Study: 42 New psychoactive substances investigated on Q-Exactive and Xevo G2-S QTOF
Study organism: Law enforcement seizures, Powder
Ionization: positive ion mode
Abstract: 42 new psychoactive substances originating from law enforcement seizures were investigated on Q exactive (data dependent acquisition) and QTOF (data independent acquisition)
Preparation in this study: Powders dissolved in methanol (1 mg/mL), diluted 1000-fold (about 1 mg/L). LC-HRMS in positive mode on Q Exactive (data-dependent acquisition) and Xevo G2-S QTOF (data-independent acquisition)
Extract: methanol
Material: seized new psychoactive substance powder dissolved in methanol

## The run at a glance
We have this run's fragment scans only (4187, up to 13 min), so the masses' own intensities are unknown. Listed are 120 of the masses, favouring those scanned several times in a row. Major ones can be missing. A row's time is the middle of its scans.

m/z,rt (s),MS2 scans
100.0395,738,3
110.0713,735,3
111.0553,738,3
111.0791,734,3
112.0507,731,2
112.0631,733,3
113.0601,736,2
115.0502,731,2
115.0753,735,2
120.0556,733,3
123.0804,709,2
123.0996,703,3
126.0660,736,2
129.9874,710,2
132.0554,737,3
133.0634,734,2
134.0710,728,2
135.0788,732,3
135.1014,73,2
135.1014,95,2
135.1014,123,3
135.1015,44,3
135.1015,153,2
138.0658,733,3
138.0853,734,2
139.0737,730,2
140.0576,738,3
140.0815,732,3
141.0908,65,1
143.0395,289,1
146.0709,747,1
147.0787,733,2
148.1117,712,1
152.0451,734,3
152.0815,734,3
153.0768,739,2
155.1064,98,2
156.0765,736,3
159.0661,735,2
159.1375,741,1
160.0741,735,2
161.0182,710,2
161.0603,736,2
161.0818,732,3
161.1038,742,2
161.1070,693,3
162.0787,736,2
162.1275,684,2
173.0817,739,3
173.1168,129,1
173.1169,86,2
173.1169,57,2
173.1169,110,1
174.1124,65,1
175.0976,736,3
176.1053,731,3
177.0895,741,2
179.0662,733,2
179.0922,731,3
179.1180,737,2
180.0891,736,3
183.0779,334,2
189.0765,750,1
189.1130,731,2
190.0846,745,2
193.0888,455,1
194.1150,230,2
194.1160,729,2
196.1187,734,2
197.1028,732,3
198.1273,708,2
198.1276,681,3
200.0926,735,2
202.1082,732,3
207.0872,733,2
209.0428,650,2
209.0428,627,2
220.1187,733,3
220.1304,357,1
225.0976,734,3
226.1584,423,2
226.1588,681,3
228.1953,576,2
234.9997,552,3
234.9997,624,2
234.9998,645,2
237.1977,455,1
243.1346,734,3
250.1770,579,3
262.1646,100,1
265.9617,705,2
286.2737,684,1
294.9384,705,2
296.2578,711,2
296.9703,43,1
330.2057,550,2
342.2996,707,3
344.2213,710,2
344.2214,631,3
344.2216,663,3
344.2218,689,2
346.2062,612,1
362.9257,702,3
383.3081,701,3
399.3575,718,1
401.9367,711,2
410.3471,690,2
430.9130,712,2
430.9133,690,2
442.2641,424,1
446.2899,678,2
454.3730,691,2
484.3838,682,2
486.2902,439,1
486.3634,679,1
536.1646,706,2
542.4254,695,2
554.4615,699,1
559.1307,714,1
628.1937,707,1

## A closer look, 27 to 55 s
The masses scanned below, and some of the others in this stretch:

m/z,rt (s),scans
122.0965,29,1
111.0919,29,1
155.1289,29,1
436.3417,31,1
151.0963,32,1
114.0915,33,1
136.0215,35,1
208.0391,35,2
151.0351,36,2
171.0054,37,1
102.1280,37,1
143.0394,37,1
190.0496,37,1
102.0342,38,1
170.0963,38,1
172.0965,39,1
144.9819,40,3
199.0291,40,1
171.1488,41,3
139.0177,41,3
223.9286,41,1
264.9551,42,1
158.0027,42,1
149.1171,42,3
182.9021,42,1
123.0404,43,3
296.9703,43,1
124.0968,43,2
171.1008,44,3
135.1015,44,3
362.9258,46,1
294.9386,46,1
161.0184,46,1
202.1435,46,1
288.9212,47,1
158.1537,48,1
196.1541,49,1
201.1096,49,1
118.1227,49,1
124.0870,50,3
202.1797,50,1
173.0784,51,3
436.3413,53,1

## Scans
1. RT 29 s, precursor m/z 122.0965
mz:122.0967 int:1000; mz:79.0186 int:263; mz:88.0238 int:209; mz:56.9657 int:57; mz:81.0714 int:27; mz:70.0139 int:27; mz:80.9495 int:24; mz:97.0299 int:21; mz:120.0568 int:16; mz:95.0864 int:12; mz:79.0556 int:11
Best ion formula, uncertain: C8H12N+. This scan alone may not settle the call.

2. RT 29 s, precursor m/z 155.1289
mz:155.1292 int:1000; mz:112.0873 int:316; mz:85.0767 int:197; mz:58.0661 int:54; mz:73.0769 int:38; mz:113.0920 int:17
[M+H]+ of C7H14N4; a weak lead is 1,3,6,8-tetrazatricyclo[4.3.1.13,8]undecane, C1CN2CN3CN1CN(C2)C3 or something close to it.
Candidates, with the chance of each:
1,3,6,8-tetrazatricyclo[4.3.1.13,8]undecane, C1CN2CN3CN1CN(C2)C3 as [M+H]+: 39%
2-methyl-1,3,5,7-tetrazatricyclo[3.3.1.13,7]decane, CC1N2CN3CN(C2)CN1C3 as [M+H]+: 8%
1-methyl-3,5,7-triaza-1-azoniatricyclo[3.3.1.13,7]decane, C[N+]12CN3CN(CN(C3)C1)C2 as [M]+: 5%
not listed: 48%

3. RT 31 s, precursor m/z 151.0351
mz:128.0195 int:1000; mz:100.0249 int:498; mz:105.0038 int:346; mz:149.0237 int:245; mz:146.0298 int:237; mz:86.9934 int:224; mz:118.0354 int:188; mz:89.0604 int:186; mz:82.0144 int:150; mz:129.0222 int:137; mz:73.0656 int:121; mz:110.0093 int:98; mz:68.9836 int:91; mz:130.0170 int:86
Probably not a sample metabolite as such: magnesium adduct ion, MgC5H7N2O2+.

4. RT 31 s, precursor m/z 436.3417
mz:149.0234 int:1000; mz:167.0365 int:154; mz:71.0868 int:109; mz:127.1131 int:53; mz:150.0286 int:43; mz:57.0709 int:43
C26H46NO4+; most likely C26H42O4 as [M+NH4]+. No structure assigned.
Candidates for C26H42O4 [M+NH4]+, with the chance of each:
Dinonyl phthalate, CCCCCCCCCOC(=O)c1ccccc1C(=O)OCCCCCCCCC: 11%
Octyl decyl phthalate, CCCCCCCCCCOC(=O)c1ccccc1C(=O)OCCCCCCCC: 5%
1-O-heptyl 2-O-undecyl benzene-1,2-dicarboxylate, CCCCCCCCCCCOC(=O)c1ccccc1C(=O)OCCCCCCC: 4%
bis(2-ethylheptyl) benzene-1,2-dicarboxylate, CCCCCC(CC)COC(=O)c1ccccc1C(=O)OCC(CC)CCCCC: 3%
not listed: 77%

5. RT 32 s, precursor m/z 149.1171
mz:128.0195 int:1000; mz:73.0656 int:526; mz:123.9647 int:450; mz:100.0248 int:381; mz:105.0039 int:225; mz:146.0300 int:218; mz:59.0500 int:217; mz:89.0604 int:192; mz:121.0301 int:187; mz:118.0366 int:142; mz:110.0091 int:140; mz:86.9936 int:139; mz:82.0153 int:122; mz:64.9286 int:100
C7H17O3+; most likely C7H16O3 as [M+H]+. No structure assigned. Some main peaks are unassigned, so the spectrum may be mixed.

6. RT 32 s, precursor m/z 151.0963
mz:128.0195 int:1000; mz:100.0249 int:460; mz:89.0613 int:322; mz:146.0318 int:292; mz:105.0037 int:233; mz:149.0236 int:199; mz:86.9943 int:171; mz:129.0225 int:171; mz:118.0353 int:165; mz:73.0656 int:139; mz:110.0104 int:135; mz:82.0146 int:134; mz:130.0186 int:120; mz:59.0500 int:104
The ion is C6H15O4+. Some main peaks are unassigned, so the spectrum may be mixed.

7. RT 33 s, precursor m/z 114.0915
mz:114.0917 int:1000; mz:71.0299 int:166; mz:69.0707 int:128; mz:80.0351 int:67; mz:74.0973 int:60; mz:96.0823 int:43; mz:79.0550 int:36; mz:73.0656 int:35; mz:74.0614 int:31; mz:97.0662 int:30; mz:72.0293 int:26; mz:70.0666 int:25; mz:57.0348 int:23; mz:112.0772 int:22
Precursor loses NH3 to 97.0662, H2O to 96.0823, H2O + NH3 to 79.0550, CH3NO to 69.0707. The ion is C6H12NO+. This scan alone may not settle the call.

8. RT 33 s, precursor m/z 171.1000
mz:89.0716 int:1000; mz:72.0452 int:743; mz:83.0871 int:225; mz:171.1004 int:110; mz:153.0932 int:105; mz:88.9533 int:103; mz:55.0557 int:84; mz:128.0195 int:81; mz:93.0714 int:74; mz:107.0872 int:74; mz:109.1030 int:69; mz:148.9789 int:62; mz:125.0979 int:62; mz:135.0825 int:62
Best ion formula, uncertain: C7H16NaO3+. Another ion of the same compound would help confirm this. Some main peaks are unassigned, so the spectrum may be mixed.

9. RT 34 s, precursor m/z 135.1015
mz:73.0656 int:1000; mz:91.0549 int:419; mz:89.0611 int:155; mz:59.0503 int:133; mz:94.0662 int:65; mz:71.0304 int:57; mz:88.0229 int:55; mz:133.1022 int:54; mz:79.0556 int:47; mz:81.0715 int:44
Precursor loses C2H6O to 89.0611. [M+H]+ of C6H14O3; best candidate, uncertain: 2-(2-Ethoxyethoxy)ethanol, CCOCCOCCO. This scan alone may not settle the call.
Candidates for C6H14O3 [M+H]+, with the chance of each:
2-(2-Ethoxyethoxy)ethanol, CCOCCOCCO: 63%
not listed: 37%

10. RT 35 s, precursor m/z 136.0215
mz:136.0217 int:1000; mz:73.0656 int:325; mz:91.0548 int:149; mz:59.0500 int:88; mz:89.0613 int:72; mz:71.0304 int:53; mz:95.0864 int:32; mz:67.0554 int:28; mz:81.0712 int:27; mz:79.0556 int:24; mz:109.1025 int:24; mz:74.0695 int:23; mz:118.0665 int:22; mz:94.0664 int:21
Best ion formula, uncertain: C7H6NS+. The call may need more than this one scan.

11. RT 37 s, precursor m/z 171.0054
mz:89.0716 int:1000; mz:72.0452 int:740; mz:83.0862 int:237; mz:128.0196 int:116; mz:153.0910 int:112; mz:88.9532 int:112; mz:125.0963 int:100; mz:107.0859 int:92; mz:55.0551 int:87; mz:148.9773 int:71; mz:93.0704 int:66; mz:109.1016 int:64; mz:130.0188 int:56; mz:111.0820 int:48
Best ion formula, uncertain: C8H4NaO3+. Another ion of the same compound would help confirm this. Some main peaks are unassigned, so the spectrum may be mixed.

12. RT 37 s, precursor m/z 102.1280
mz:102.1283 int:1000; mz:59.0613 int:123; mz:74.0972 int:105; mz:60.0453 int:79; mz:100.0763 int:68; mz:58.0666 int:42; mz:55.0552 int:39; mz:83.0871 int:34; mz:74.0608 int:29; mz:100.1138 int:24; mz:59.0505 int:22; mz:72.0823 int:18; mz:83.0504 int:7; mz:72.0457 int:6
Precursor loses C2H4 to 74.0972. The ion is C6H16N+. This scan alone may not settle the call.

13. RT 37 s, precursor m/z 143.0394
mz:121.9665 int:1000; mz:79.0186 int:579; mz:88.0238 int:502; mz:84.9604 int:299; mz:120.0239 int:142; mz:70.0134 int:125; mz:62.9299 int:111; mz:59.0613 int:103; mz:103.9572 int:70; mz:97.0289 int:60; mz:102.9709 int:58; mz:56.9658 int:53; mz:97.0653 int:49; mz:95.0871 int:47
No confident match or formula.

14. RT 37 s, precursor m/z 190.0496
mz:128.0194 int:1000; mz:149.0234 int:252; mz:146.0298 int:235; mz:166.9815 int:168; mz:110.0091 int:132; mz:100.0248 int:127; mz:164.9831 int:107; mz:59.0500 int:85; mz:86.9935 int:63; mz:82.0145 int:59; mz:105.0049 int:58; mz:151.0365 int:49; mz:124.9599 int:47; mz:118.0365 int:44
Best ion formula, uncertain: C10H8NO3+. Another ion of the same compound would help confirm this. Some main peaks are unassigned, so the spectrum may be mixed.

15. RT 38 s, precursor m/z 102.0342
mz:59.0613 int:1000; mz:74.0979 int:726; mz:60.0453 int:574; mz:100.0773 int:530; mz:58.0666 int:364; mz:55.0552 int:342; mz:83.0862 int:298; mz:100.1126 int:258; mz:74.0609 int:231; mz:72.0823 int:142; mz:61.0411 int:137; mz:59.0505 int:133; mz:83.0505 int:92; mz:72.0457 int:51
No annotation.

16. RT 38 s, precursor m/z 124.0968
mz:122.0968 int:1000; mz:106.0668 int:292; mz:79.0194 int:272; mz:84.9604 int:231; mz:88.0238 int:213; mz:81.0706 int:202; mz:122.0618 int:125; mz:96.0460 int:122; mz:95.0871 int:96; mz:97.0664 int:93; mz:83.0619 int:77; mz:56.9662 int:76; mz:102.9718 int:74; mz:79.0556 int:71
Not annotated.

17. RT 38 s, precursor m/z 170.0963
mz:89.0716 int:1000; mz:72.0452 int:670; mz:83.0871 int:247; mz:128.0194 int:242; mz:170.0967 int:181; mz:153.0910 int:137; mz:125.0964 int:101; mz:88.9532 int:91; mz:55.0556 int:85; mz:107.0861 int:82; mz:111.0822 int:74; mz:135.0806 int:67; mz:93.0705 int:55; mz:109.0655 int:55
Best ion formula, uncertain: C12H12N+. The call may need more than this one scan. Some main peaks are unassigned, so the spectrum may be mixed.

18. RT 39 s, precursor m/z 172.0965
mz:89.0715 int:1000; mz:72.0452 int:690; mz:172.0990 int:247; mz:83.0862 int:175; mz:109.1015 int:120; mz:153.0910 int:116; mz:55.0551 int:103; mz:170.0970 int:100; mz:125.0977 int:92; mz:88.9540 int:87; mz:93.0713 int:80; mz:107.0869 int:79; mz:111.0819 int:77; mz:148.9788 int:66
Best ion formula, uncertain: C8H14NO3+. The call may need more than this one scan.

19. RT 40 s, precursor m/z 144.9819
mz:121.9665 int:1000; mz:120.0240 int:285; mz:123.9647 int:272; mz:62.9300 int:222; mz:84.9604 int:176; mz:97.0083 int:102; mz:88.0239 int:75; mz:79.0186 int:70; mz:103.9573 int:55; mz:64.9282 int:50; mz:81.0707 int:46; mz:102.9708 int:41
Likely inorganic or metal-containing ion.

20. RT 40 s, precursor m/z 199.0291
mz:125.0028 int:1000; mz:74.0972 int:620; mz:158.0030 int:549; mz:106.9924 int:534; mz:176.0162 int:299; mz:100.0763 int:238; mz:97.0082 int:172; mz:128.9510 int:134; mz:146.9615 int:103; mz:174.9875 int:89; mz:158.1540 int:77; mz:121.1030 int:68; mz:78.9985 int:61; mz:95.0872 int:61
No annotation.

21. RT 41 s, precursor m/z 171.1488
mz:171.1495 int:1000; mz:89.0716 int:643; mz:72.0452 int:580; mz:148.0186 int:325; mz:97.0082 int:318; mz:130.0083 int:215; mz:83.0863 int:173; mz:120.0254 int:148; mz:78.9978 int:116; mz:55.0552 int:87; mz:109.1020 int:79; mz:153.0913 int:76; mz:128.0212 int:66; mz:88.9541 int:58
C9H19N2O+; most likely C9H18N2O as [M+H]+. No structure assigned.
Candidates for C9H18N2O [M+H]+, with the chance of each:
3-Cyclohexyl-1,1-dimethylurea, CN(C)C(=O)NC1CCCCC1: 41%
not listed: 59%

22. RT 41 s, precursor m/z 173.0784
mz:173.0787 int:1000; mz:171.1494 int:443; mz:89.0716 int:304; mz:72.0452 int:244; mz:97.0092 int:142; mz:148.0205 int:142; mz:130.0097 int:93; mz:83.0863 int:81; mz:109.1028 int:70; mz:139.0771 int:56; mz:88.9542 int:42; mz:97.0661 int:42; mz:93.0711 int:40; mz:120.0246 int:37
Best ion formula, uncertain: C6H14NaO4+. The call may need more than this one scan. Some main peaks are unassigned, so the spectrum may be mixed.

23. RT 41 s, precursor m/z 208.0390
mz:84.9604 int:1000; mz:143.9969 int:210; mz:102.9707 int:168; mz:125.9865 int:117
Probably not a sample metabolite as such: calcium adduct ion, CaC7H10N3O2+.

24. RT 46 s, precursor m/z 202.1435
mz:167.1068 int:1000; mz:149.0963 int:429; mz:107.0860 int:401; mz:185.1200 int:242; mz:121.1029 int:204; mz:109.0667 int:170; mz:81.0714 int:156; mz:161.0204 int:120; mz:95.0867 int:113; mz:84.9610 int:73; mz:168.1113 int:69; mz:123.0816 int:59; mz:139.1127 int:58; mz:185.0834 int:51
Precursor loses H2O + NH3 to 167.1068. C10H20NO3+; most likely C10H16O3 as [M+NH4]+. No structure assigned. This scan alone may not settle the call.
Candidates for C10H16O3 [M+NH4]+, with the chance of each:
CC(=O)CCCCC1CCC(=O)O1 (in silico): 10%
CC(=O)CCC1CC(=O)OC1(C)C: 3%
not listed: 87%

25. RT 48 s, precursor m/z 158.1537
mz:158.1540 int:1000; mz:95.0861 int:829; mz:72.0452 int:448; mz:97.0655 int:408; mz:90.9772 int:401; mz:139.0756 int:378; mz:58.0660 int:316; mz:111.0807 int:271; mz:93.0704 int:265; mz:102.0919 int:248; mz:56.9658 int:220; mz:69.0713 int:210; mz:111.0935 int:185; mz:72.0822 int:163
Precursor loses C4H8 to 102.0919. C9H20NO+; most likely C9H19NO as [M+H]+. No structure assigned.

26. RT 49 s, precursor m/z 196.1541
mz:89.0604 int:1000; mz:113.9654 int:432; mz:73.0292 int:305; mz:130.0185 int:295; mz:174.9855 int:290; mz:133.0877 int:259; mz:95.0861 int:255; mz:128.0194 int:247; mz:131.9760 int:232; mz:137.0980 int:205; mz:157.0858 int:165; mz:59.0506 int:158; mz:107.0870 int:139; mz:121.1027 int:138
C8H22NO4+; most likely C8H18O4 as [M+NH4]+. No structure assigned. Some main peaks are unassigned, so the spectrum may be mixed.

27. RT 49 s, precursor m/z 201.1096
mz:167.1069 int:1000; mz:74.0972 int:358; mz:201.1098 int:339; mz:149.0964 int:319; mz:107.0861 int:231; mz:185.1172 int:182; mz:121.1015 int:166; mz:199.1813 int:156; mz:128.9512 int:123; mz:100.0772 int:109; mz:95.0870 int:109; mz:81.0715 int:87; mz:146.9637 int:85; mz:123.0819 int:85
Best ion formula, uncertain: C8H18NaO4+. Another ion of the same compound would help confirm this. Some main peaks are unassigned, so the spectrum may be mixed.

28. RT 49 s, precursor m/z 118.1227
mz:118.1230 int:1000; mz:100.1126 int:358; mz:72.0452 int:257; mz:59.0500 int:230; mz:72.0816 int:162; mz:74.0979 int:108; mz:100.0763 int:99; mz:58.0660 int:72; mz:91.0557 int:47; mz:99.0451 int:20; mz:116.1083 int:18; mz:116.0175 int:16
Precursor loses H2O to 100.1126, C2H6O to 72.0816, C3H9N to 59.0500. C6H16NO+; most likely C6H15NO as [M+H]+. No structure assigned. This scan alone may not settle the call.
Candidates for C6H15NO [M+H]+, with the chance of each:
N,N-Diethylethanolamine, CCN(CC)CCO: 34%
3-(ethylamino)butan-2-ol, CCNC(C)C(C)O: 6%
not listed: 60%

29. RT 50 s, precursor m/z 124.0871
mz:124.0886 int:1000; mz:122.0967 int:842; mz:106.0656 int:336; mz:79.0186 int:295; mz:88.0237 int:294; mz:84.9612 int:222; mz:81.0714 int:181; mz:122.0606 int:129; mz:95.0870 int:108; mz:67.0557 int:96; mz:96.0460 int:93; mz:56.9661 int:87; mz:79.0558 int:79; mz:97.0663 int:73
Unassigned.

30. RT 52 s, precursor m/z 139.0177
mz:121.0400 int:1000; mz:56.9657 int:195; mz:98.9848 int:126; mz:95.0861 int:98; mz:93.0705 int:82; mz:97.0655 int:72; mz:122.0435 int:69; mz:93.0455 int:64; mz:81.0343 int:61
Probably not a sample metabolite as such: calcium adduct ion, CaC4H7N2O+. This scan alone may not settle the call.

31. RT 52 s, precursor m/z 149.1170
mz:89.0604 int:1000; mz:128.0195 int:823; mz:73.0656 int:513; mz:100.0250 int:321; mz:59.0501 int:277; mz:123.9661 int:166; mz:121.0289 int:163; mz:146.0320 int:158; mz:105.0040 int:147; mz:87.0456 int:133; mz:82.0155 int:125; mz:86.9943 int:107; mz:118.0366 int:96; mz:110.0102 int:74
C7H17O3+; most likely C7H16O3 as [M+H]+. No structure assigned.

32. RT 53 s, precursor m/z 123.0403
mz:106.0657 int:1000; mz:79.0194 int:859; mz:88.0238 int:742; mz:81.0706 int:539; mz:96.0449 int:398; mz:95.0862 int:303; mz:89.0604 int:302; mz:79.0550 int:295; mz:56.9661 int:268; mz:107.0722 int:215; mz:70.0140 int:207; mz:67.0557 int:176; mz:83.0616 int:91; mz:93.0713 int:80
No annotation.

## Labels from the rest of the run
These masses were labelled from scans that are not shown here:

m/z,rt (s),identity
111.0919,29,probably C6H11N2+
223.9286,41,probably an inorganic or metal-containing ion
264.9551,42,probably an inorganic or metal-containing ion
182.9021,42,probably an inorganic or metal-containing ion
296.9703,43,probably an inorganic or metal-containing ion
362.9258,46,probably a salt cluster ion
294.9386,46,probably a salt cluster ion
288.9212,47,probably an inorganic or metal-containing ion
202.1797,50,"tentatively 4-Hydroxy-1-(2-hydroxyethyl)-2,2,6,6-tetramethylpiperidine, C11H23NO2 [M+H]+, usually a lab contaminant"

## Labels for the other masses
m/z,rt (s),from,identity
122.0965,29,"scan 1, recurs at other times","tentatively C8H12N+ (perhaps background, or a peak's tail)"
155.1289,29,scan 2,"tentatively 1,3,6,8-tetrazatricyclo[4.3.1.13,8]undecane or an isomer, C7H14N4 [M+H]+, usually a lab contaminant"
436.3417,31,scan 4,probably C26H42O4 [M+NH4]+
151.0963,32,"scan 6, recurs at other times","probably C6H15O4+ (the spectrum may be mixed) (perhaps background, or a peak's tail)"
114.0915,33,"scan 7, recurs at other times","probably C6H12NO+ (perhaps background, or a peak's tail)"
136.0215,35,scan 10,tentatively C7H6NS+
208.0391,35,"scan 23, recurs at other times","probably a calcium adduct ion (perhaps background, or a peak's tail)"
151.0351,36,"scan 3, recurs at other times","probably a magnesium adduct ion (perhaps background, or a peak's tail)"
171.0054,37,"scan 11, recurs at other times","tentatively C8H4NaO3+ (the spectrum may be mixed) (perhaps background, or a peak's tail)"
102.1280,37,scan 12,probably C6H16N+
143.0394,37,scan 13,not assigned
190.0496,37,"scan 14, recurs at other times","tentatively C10H8NO3+ (the spectrum may be mixed) (perhaps background, or a peak's tail)"
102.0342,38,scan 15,not assigned
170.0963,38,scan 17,tentatively C12H12N+ (the spectrum may be mixed)
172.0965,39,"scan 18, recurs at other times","tentatively C8H14NO3+ (perhaps background, or a peak's tail)"
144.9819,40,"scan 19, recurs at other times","probably an inorganic or metal-containing ion (perhaps background, or a peak's tail)"
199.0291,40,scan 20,not assigned
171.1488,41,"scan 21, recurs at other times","probably C9H18N2O [M+H]+ (perhaps background, or a peak's tail)"
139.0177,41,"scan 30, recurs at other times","probably a calcium adduct ion (perhaps background, or a peak's tail)"
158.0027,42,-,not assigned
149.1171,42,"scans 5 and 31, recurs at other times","probably C7H16O3 [M+H]+ (the spectrum may be mixed) (perhaps background, or a peak's tail)"
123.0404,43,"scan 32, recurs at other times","not assigned (perhaps background, or a peak's tail)"
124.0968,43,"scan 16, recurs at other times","not assigned (perhaps background, or a peak's tail)"
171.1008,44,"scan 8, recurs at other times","tentatively C7H16NaO3+ (the spectrum may be mixed) (perhaps background, or a peak's tail)"
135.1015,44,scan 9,"tentatively 2-(2-Ethoxyethoxy)ethanol, C6H14O3 [M+H]+, usually a lab contaminant"
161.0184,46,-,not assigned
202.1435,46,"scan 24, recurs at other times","probably C10H16O3 [M+NH4]+ (perhaps background, or a peak's tail)"
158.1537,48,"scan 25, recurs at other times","probably C9H19NO [M+H]+ (perhaps background, or a peak's tail)"
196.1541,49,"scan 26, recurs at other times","probably C8H18O4 [M+NH4]+ (the spectrum may be mixed) (perhaps background, or a peak's tail)"
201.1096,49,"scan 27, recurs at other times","tentatively C8H18NaO4+ (the spectrum may be mixed) (perhaps background, or a peak's tail)"
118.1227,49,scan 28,probably C6H15NO [M+H]+
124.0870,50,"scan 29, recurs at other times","not assigned (perhaps background, or a peak's tail)"
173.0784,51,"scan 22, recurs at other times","tentatively C6H14NaO4+ (the spectrum may be mixed) (perhaps background, or a peak's tail)"
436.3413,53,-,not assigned